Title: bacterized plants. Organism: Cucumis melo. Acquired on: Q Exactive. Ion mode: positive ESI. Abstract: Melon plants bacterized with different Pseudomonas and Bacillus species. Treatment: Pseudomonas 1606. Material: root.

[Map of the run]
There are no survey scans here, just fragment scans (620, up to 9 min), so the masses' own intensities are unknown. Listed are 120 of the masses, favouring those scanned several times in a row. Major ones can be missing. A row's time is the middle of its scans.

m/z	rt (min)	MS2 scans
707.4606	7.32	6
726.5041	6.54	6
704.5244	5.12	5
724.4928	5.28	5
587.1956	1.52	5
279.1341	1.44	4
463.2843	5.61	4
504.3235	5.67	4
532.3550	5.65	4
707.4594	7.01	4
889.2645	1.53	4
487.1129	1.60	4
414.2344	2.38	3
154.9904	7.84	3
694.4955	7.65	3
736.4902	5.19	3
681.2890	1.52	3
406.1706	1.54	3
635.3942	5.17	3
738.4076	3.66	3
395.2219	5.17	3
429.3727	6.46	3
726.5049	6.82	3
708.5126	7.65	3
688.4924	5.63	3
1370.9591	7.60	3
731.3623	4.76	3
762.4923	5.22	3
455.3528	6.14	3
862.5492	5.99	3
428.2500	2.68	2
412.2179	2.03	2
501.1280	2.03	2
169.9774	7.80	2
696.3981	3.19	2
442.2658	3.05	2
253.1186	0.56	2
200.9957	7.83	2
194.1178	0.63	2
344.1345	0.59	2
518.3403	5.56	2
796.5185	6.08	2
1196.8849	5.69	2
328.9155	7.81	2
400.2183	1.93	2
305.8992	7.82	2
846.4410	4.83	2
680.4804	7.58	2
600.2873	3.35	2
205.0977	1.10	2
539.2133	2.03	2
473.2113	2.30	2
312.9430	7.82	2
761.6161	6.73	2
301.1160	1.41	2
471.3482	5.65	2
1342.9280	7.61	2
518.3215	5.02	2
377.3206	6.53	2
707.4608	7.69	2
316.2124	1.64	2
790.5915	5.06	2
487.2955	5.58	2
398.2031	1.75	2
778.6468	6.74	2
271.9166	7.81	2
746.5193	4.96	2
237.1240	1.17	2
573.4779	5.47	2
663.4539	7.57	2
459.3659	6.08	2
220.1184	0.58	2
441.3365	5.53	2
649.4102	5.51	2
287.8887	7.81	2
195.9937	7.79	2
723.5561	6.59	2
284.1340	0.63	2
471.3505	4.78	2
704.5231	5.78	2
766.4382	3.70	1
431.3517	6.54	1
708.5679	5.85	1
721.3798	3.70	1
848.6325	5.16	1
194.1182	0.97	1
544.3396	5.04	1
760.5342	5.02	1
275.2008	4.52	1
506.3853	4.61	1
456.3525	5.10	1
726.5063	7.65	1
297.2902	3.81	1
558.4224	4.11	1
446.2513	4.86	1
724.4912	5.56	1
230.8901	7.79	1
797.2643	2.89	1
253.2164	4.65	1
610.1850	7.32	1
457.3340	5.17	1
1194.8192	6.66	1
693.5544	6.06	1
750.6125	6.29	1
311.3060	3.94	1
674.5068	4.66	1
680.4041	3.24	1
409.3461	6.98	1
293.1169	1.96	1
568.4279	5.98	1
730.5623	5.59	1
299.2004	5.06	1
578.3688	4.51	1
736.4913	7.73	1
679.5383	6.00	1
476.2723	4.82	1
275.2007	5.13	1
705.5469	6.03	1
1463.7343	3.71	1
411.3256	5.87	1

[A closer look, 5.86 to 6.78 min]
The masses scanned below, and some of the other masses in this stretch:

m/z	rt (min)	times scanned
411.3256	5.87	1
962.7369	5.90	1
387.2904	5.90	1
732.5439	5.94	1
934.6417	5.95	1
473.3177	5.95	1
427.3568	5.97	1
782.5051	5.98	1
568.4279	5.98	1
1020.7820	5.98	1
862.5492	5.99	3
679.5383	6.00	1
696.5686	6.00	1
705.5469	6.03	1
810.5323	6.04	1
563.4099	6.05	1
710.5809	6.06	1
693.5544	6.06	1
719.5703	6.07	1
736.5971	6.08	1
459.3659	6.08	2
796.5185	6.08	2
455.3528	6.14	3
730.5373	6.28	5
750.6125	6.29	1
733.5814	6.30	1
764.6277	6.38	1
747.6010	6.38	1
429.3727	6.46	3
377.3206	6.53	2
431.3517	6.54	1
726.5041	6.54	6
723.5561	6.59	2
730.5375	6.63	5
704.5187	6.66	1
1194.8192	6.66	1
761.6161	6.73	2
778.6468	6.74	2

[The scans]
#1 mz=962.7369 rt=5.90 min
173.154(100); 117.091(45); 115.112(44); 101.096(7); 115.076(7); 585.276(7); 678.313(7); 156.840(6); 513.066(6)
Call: Best ion formula, uncertain: C49H104NO16+.
Peak formulas, by exact mass: 101.096 C6H13O+ | 115.076 C6H11O2+ | 115.112 C7H15O+ | 117.091 C6H13O2+ | 173.154 C10H21O2+
Structure candidates for C49H100O16 [M+NH4]+, most likely first: CCCCOCC(C)OCC(C)OCC(C)OCC(C)OCC(C)OCC(C)OCC(C)OCC(C)OCC(C)OCC(C)OCC(C)OCC(C)OCC(C)OCC(C)OCC(C)O (in silico), p=13% | not listed, p=87%

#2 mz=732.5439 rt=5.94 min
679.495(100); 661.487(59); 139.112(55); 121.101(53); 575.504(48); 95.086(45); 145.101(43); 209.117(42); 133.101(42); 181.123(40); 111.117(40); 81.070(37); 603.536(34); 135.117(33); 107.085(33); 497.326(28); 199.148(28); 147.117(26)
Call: Small ions: 147.117 C11H15+, 145.101 C11H13+, 135.117 C10H15+, 133.101 C10H13+, 121.101 C9H13+, 111.117 C8H15+, 107.085 C8H11+, 95.086 C7H11+, 81.070 C6H9+.

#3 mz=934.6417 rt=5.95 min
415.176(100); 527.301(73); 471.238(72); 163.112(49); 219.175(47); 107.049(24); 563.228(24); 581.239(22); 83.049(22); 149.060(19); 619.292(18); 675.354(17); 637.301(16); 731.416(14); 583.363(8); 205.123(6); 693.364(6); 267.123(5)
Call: Likely CC(C)(C)c1cc(CCC(=O)OCC(CO)(COC(=O)CCc2cc(C(C)(C)C)c(O)c(C(C)(C)C)c2)COC(=O)CCc2cc(C(C)(C)C)c(O)c(C(C)(C)C)c2)cc(C(C)(C)C)c1O (C56H84O10, [M+NH4]+).
Peak formulas, by exact mass: 83.049 C5H7O+ | 107.049 C7H7O+ hydroxybenzyl | 149.060 C9H9O2+ | 163.112 C11H15O+ | 205.123 C13H17O2+ | 219.175 C15H23O+ | 267.123 C14H19O5+ | 415.176 C23H27O7+ | 471.238 C27H35O7+ | 527.301 C31H43O7+ | 581.239 C32H37O10+ | 583.363 C35H51O7+ | 637.301 C36H45O10+ | 693.364 C40H53O10+
Structure candidates for C56H84O10 [M+NH4]+, most likely first: CC(C)(C)c1cc(CCC(=O)OCC(CO)(COC(=O)CCc2cc(C(C)(C)C)c(O)c(C(C)(C)C)c2)COC(=O)CCc2cc(C(C)(C)C)c(O)c(C(C)(C)C)c2)cc(C(C)(C)C)c1O, p=75% | not listed, p=25%

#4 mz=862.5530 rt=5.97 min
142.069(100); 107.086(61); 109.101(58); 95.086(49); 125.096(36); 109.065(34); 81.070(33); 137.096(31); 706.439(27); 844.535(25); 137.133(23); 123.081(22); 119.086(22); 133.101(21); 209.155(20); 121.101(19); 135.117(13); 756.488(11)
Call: Small ions: 137.133 C10H17+, 137.096 C9H13O+, 135.117 C10H15+, 133.101 C10H13+, 125.096 C8H13O+, 121.101 C9H13+, 119.086 C9H11+, 109.101 C8H13+, 107.086 C8H11+, 95.086 C7H11+, 81.070 C6H9+.

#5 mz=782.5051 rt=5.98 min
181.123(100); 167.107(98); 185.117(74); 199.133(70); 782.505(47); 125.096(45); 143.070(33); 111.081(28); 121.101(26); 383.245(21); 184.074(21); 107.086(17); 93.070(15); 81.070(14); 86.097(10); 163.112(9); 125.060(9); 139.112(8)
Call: Ion formula C42H72NO12+; adduct and structure open. Likely class: Macrolides and analogues.
Peak formulas, by exact mass: 81.070 C6H9+ | 93.070 C7H9+ | 107.086 C8H11+ | 111.081 C7H11O+ | 121.101 C9H13+ | 125.060 C7H9O2+ | 125.096 C8H13O+ | 139.112 C9H15O+ | 143.070 C7H11O3+ | 163.112 C11H15O+ | 167.107 C10H15O2+ | 181.123 C11H17O2+ | 185.117 C10H17O3+ | 199.133 C11H19O3+ | 383.245 C21H35O6+ | 782.505 precursor

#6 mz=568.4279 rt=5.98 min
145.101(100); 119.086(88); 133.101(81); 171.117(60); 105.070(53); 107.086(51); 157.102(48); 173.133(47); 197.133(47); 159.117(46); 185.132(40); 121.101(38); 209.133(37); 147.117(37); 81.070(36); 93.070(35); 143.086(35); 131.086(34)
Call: Tentative formulas, best first: C36H59NO2P+ 0.12. Small ions: 173.133 C13H17+, 171.117 C13H15+, 159.117 C12H15+, 157.102 C12H13+, 147.117 C11H15+, 145.101 C11H13+, 143.086 C11H11+, 133.101 C10H13+, 131.086 C10H11+, 121.101 C9H13+, 119.086 C9H11+, 107.086 C8H11+, 105.070 C8H9+, 93.070 C7H9+, 81.070 C6H9+.

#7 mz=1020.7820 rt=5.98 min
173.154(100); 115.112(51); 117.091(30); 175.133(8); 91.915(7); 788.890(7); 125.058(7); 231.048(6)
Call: Small ions: 117.091 C6H13O2+, 115.112 C7H15O+.

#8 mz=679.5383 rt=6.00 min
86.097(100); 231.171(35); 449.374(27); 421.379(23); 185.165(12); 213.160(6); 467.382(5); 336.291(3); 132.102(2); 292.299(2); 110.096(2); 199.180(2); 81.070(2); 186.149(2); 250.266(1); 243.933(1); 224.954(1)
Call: Best ion formula, uncertain: C38H71N4O6+.
Peak formulas, by exact mass: 86.097 C5H12N+ | 185.165 C10H21N2O+ | 213.160 C11H21N2O2+ | 231.171 C11H23N2O3+ | 421.379 C26H49N2O2+ | 449.374 C27H49N2O3+ | 467.382 C22H51N4O6+

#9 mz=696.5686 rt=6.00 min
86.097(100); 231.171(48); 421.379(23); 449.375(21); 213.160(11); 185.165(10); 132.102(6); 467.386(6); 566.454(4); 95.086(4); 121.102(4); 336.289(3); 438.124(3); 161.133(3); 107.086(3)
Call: Ion C38H74N5O6+, likely [M+NH4]+ of C38H70N4O6; structure open.
Peak formulas, by exact mass: 86.097 C5H12N+ | 132.102 C6H14NO2+ | 185.165 C10H21N2O+ | 213.160 C11H21N2O2+ | 231.171 C11H23N2O3+ | 421.379 C26H49N2O2+ | 449.375 C27H49N2O3+ | 467.386 C27H51N2O4+ | 566.454 C32H60N3O5+

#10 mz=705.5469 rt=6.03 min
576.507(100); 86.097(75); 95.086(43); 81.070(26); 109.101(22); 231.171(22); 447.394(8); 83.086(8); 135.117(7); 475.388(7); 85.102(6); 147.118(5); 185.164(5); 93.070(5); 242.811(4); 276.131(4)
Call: Small ions: 135.117 C10H15+, 109.101 C8H13+, 95.086 C7H11+, 86.097 C5H12N+, 85.102 C6H13+, 83.086 C6H11+, 81.070 C6H9+.

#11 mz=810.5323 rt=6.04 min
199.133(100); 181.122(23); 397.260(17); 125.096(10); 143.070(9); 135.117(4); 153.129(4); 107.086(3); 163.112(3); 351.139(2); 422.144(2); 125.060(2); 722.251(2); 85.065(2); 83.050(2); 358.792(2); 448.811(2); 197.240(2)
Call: [M+NH4]+ of C44H72O12; a weak lead is CCC1CC2CCC(O2)C(C)C(=O)OC(C(C)C)CC2CCC(O2)C(C)C(=O)OC(CC)CC2CCC(O2)C(C)C(=O)OC(C)CC2CCC(O2)C(C)C(=O)O1 or something close to it.
Peak formulas, by exact mass: 125.096 C8H13O+ | 143.070 C7H11O3+ | 181.122 C11H17O2+ | 199.133 C11H19O3+ | 397.260 C22H37O6+

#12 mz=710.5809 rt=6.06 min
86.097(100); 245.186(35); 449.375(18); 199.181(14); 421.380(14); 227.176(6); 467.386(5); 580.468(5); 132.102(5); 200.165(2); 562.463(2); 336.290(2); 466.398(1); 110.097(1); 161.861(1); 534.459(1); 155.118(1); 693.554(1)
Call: Best ion formula, uncertain: C39H76N5O6+.
Peak formulas, by exact mass: 86.097 C5H12N+ | 132.102 C6H14NO2+ | 199.181 C11H23N2O+ | 227.176 C12H23N2O2+ | 245.186 C12H25N2O3+ | 421.380 C26H49N2O2+ | 449.375 C27H49N2O3+ | 467.386 C27H51N2O4+ | 580.468 C33H62N3O5+
Structure candidates for C39H72N4O6 [M+NH4]+, most likely first: CCCCCCCCCCCCC1CC(=O)NC(CC(C)C)C(=O)NC(CC(C)C)C(=O)NC(CC(C)C)C(=O)NC(CC(C)C)C(=O)O1 (in silico), p=10% | not listed, p=90%

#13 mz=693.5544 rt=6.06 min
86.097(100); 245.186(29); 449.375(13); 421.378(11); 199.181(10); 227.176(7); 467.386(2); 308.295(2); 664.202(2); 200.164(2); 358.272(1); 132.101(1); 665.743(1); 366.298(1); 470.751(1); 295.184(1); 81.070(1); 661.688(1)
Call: Ion C39H73N4O6+, likely [M+H]+ of C39H72N4O6; structure open. Likely class: Peptidomimetics.
Peak formulas, by exact mass: 86.097 C5H12N+ | 199.181 C11H23N2O+ | 227.176 C12H23N2O2+ | 245.186 C12H25N2O3+ | 421.378 C26H49N2O2+ | 449.375 C27H49N2O3+

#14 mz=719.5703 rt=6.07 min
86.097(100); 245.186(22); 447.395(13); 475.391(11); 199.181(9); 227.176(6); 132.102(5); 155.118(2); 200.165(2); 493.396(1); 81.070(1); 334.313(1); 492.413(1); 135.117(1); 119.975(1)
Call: Tentative formulas, best first: C39H80N2O7P+ 0.65. The first would be C39H79N2O7P as [M+H]+. Assuming C39H80N2O7P+: assigned ions: 475.391 C27H56O4P+, 447.395 C26H56O3P+, 245.186 C12H25N2O3+, 227.176 C12H23N2O2+, 199.181 C11H23N2O+, 132.102 C6H14NO2+, 86.097 C5H12N+.

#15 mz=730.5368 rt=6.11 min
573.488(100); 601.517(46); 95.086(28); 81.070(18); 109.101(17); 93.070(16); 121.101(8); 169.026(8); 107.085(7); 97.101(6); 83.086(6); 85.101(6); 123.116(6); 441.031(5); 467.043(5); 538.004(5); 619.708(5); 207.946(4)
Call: Best ion formula, uncertain: C40H77NO8P+.
Peak formulas, by exact mass: 81.070 C6H9+ | 83.086 C6H11+ | 85.101 C6H13+ | 93.070 C7H9+ | 95.086 C7H11+ | 97.101 C7H13+ | 107.085 C8H11+ | 109.101 C8H13+ | 121.101 C9H13+ | 123.116 C9H15+ | 169.026 C4H10O5P+ | 573.488 C37H65O4+ | 601.517 C39H69O4+

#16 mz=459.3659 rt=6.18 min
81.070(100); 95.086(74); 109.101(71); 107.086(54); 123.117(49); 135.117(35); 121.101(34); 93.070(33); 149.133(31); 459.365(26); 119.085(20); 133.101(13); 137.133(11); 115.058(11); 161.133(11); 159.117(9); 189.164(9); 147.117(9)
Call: Tentative formulas, best first: C30H51OS+ 0.89. Assuming C30H51OS+: fragment formulas: 189.164 C14H21+, 161.133 C12H17+, 159.117 C12H15+, 149.133 C11H17+, 147.117 C11H15+, 137.133 C10H17+, 135.117 C10H15+, 133.101 C10H13+, 123.117 C9H15+, 121.101 C9H13+, 119.085 C9H11+, 115.058 C6H11S+, 109.101 C8H13+, 107.086 C8H11+, 95.086 C7H11+, 93.070 C7H9+, 81.070 C6H9+.

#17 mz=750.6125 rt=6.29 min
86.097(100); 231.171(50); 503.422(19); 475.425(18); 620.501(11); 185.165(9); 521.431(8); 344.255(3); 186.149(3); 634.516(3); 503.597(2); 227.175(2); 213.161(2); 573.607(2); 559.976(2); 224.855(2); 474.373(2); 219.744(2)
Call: Best ion formula, uncertain: C42H80N5O6+. Another ion of the same compound would help confirm this.
Peak formulas, by exact mass: 86.097 C5H12N+ | 185.165 C10H21N2O+ | 231.171 C11H23N2O3+ | 503.422 C31H55N2O3+ | 620.501 C36H66N3O5+

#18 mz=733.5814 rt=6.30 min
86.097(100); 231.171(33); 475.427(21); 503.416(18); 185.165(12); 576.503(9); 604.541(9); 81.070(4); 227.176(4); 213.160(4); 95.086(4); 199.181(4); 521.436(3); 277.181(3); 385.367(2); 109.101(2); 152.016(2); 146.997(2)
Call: Ion C42H77N4O6+, likely [M+H]+ of C42H76N4O6; structure open. This scan alone may not settle the call.
Peak formulas, by exact mass: 81.070 C6H9+ | 86.097 C5H12N+ | 95.086 C7H11+ | 185.165 C10H21N2O+ | 213.160 C11H21N2O2+ | 227.176 C12H23N2O2+ | 231.171 C11H23N2O3+ | 475.427 C30H55N2O2+ | 503.416 C26H55N4O5+ | 604.541 C37H70N3O3+

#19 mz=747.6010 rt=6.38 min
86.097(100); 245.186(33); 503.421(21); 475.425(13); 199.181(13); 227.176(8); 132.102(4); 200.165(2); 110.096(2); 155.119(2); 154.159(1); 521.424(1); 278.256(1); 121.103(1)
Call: Tentative formulas, best first: C41H84N2O7P+ 0.58. The first would be C41H83N2O7P as [M+H]+. Assuming C41H84N2O7P+: fragments: 503.421 C29H60O4P+, 245.186 C12H25N2O3+, 227.176 C12H23N2O2+, 199.181 C11H23N2O+, 86.097 C5H12N+.

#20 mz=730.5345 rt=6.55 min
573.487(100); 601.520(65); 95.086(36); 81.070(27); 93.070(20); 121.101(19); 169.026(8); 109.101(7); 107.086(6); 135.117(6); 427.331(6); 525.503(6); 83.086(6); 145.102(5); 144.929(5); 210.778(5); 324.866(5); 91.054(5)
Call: Best ion formula, uncertain: C40H77NO8P+.
Peak formulas, by exact mass: 81.070 C6H9+ | 83.086 C6H11+ | 91.054 C7H7+ | 93.070 C7H9+ | 95.086 C7H11+ | 107.086 C8H11+ | 109.101 C8H13+ | 121.101 C9H13+ | 135.117 C10H15+ | 145.102 C11H13+ | 169.026 C4H10O5P+ | 525.503 C37H65O+ | 573.487 C37H65O4+ | 601.520 C39H69O4+

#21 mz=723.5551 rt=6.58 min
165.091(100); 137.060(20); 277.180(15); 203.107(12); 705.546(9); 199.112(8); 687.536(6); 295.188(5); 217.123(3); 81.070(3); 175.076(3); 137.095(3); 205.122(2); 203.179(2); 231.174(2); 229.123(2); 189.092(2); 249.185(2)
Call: Tentative formulas, best first: C46H75O6+ 0.89. The first would be C46H74O6 as [M+H]+. Assuming C46H75O6+: peaks explained: 705.546 C46H73O5+, 687.536 C46H71O4+, 277.180 C17H25O3+, 203.107 C13H15O2+, 199.112 C14H15O+, 165.091 C10H13O2+, 137.060 C8H9O2+.

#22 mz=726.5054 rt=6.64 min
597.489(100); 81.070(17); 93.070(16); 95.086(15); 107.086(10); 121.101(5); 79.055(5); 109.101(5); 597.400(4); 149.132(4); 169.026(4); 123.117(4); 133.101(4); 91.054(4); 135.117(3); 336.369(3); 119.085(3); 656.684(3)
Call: [M+NH4]+ of C40H69O8P; a weak lead is CCC=CCC=CCC=CCCCCCCCC(=O)OC(COC(=O)CCCCCCCC=CCC=CCCCCC)COP(=O)(O)OC or something close to it.
Peak formulas, by exact mass: 79.055 C6H7+ | 81.070 C6H9+ | 93.070 C7H9+ | 95.086 C7H11+ | 107.086 C8H11+ | 109.101 C8H13+ | 121.101 C9H13+

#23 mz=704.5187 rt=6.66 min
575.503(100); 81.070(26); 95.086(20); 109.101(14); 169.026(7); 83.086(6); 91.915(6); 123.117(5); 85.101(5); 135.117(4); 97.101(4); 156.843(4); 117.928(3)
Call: [M+NH4]+ of C38H71O8P; a weak lead is CCCCCC=CCC=CCCCCCCCC(=O)OC(COC(=O)CCCCCCCCCCCCCCC)COP(=O)(O)OC or something close to it.
Peak formulas, by exact mass: 81.070 C6H9+ | 83.086 C6H11+ | 85.101 C6H13+ | 95.086 C7H11+ | 109.101 C8H13+ | 123.117 C9H15+ | 135.117 C10H15+ | 169.026 C4H10O5P+ | 575.503 C37H67O4+

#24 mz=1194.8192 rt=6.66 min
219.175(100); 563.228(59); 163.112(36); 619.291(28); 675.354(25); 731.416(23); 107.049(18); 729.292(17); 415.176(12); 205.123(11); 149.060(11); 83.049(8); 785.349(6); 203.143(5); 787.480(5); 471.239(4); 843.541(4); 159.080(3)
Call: Likely Antioxidant 1010, CC(C)(C)c1cc(CCC(=O)OCC(COC(=O)CCc2cc(C(C)(C)C)c(O)c(C(C)(C)C)c2)(COC(=O)CCc2cc(C(C)(C)C)c(O)c(C(C)(C)C)c2)COC(=O)CCc2cc(C(C)(C)C)c(O)c(C(C)(C)C)c2)cc(C(C)(C)C)c1O (C73H108O12, [M+NH4]+).
Peak formulas, by exact mass: 83.049 C5H7O+ | 107.049 C7H7O+ hydroxybenzyl | 149.060 C9H9O2+ | 163.112 C11H15O+ | 203.143 C14H19O+ | 205.123 C13H17O2+ | 219.175 C15H23O+ | 415.176 C23H27O7+ | 471.239 C27H35O7+ | 675.354 C40H51O9+ | 729.292 C41H45O12+ | 731.416 C44H59O9+ | 787.480 C48H67O9+
Structure candidates for C73H108O12 [M+NH4]+, most likely first: Antioxidant 1010, CC(C)(C)c1cc(CCC(=O)OCC(COC(=O)CCc2cc(C(C)(C)C)c(O)c(C(C)(C)C)c2)(COC(=O)CCc2cc(C(C)(C)C)c(O)c(C(C)(C)C)c2)COC(=O)CCc2cc(C(C)(C)C)c(O)c(C(C)(C)C)c2)cc(C(C)(C)C)c1O, p=85% | not listed, p=15%

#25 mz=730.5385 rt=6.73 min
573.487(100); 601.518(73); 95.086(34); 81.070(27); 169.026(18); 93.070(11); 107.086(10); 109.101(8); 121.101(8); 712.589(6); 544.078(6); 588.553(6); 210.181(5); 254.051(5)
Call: Best ion formula, uncertain: C40H77NO8P+.
Peak formulas, by exact mass: 81.070 C6H9+ | 93.070 C7H9+ | 95.086 C7H11+ | 107.086 C8H11+ | 109.101 C8H13+ | 121.101 C9H13+ | 169.026 C4H10O5P+ | 573.487 C37H65O4+ | 601.518 C39H69O4+

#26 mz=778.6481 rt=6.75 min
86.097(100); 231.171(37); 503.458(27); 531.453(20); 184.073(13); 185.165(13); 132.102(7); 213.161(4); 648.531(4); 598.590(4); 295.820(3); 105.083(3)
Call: Small ions: 132.102 C6H14NO2+, 86.097 C5H12N+.

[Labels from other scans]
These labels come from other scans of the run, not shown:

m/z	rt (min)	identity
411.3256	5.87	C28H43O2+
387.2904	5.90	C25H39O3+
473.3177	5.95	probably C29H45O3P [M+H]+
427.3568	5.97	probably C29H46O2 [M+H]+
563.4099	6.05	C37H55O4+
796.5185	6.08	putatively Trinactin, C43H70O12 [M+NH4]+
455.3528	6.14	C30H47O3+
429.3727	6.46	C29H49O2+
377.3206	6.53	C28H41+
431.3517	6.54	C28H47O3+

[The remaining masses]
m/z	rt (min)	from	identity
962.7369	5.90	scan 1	tentatively C49H104NO16+
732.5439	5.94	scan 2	unknown
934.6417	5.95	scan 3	likely CC(C)(C)c1cc(CCC(=O)OCC(CO)(COC(=O)CCc2cc(C(C)(C)C)c(O)c(C(C)(C)C)c2)COC(=O)CCc2cc(C(C)(C)C)c(O)c(C(C)(C)C)c2)cc(C(C)(C)C)c1O, C56H84O10 [M+NH4]+, usually a lab contaminant
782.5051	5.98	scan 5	C42H72NO12+
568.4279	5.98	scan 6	unknown
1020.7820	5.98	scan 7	unknown
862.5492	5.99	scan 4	unknown
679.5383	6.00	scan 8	tentatively C38H71N4O6+
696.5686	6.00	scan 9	probably C38H70N4O6 [M+NH4]+
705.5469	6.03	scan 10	unknown
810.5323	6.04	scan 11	tentatively CCC1CC2CCC(O2)C(C)C(=O)OC(C(C)C)CC2CCC(O2)C(C)C(=O)OC(CC)CC2CCC(O2)C(C)C(=O)OC(C)CC2CCC(O2)C(C)C(=O)O1 or an isomer, C44H72O12 [M+NH4]+
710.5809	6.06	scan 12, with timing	probably [M+NH4]+ of the molecule that gives 693.5544 (C39H72N4O6)
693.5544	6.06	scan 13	probably C39H72N4O6 [M+H]+
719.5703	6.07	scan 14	unknown
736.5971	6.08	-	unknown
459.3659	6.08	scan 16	unknown
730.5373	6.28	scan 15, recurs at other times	tentatively C40H77NO8P+ (perhaps background, or a peak's tail)
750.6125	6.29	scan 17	tentatively C42H80N5O6+
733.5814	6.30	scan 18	probably C42H76N4O6 [M+H]+
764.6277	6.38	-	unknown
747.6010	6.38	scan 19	unknown
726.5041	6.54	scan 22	tentatively CCC=CCC=CCC=CCCCCCCCC(=O)OC(COC(=O)CCCCCCCC=CCC=CCCCCC)COP(=O)(O)OC or an isomer, C40H69O8P [M+NH4]+
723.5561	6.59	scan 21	unknown
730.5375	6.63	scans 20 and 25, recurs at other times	tentatively C40H77NO8P+ (perhaps background, or a peak's tail)
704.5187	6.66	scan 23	tentatively CCCCCC=CCC=CCCCCCCCC(=O)OC(COC(=O)CCCCCCCCCCCCCCC)COP(=O)(O)OC or an isomer, C38H71O8P [M+NH4]+
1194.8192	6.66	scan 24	likely Antioxidant 1010, C73H108O12 [M+NH4]+, usually a lab contaminant
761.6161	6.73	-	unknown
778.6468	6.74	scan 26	unknown

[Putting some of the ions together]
- At 6.06 min, 2 masses probably come from one molecule, C39H72N4O6: 693.5544 [M+H]+ and 710.5809 [M+NH4]+.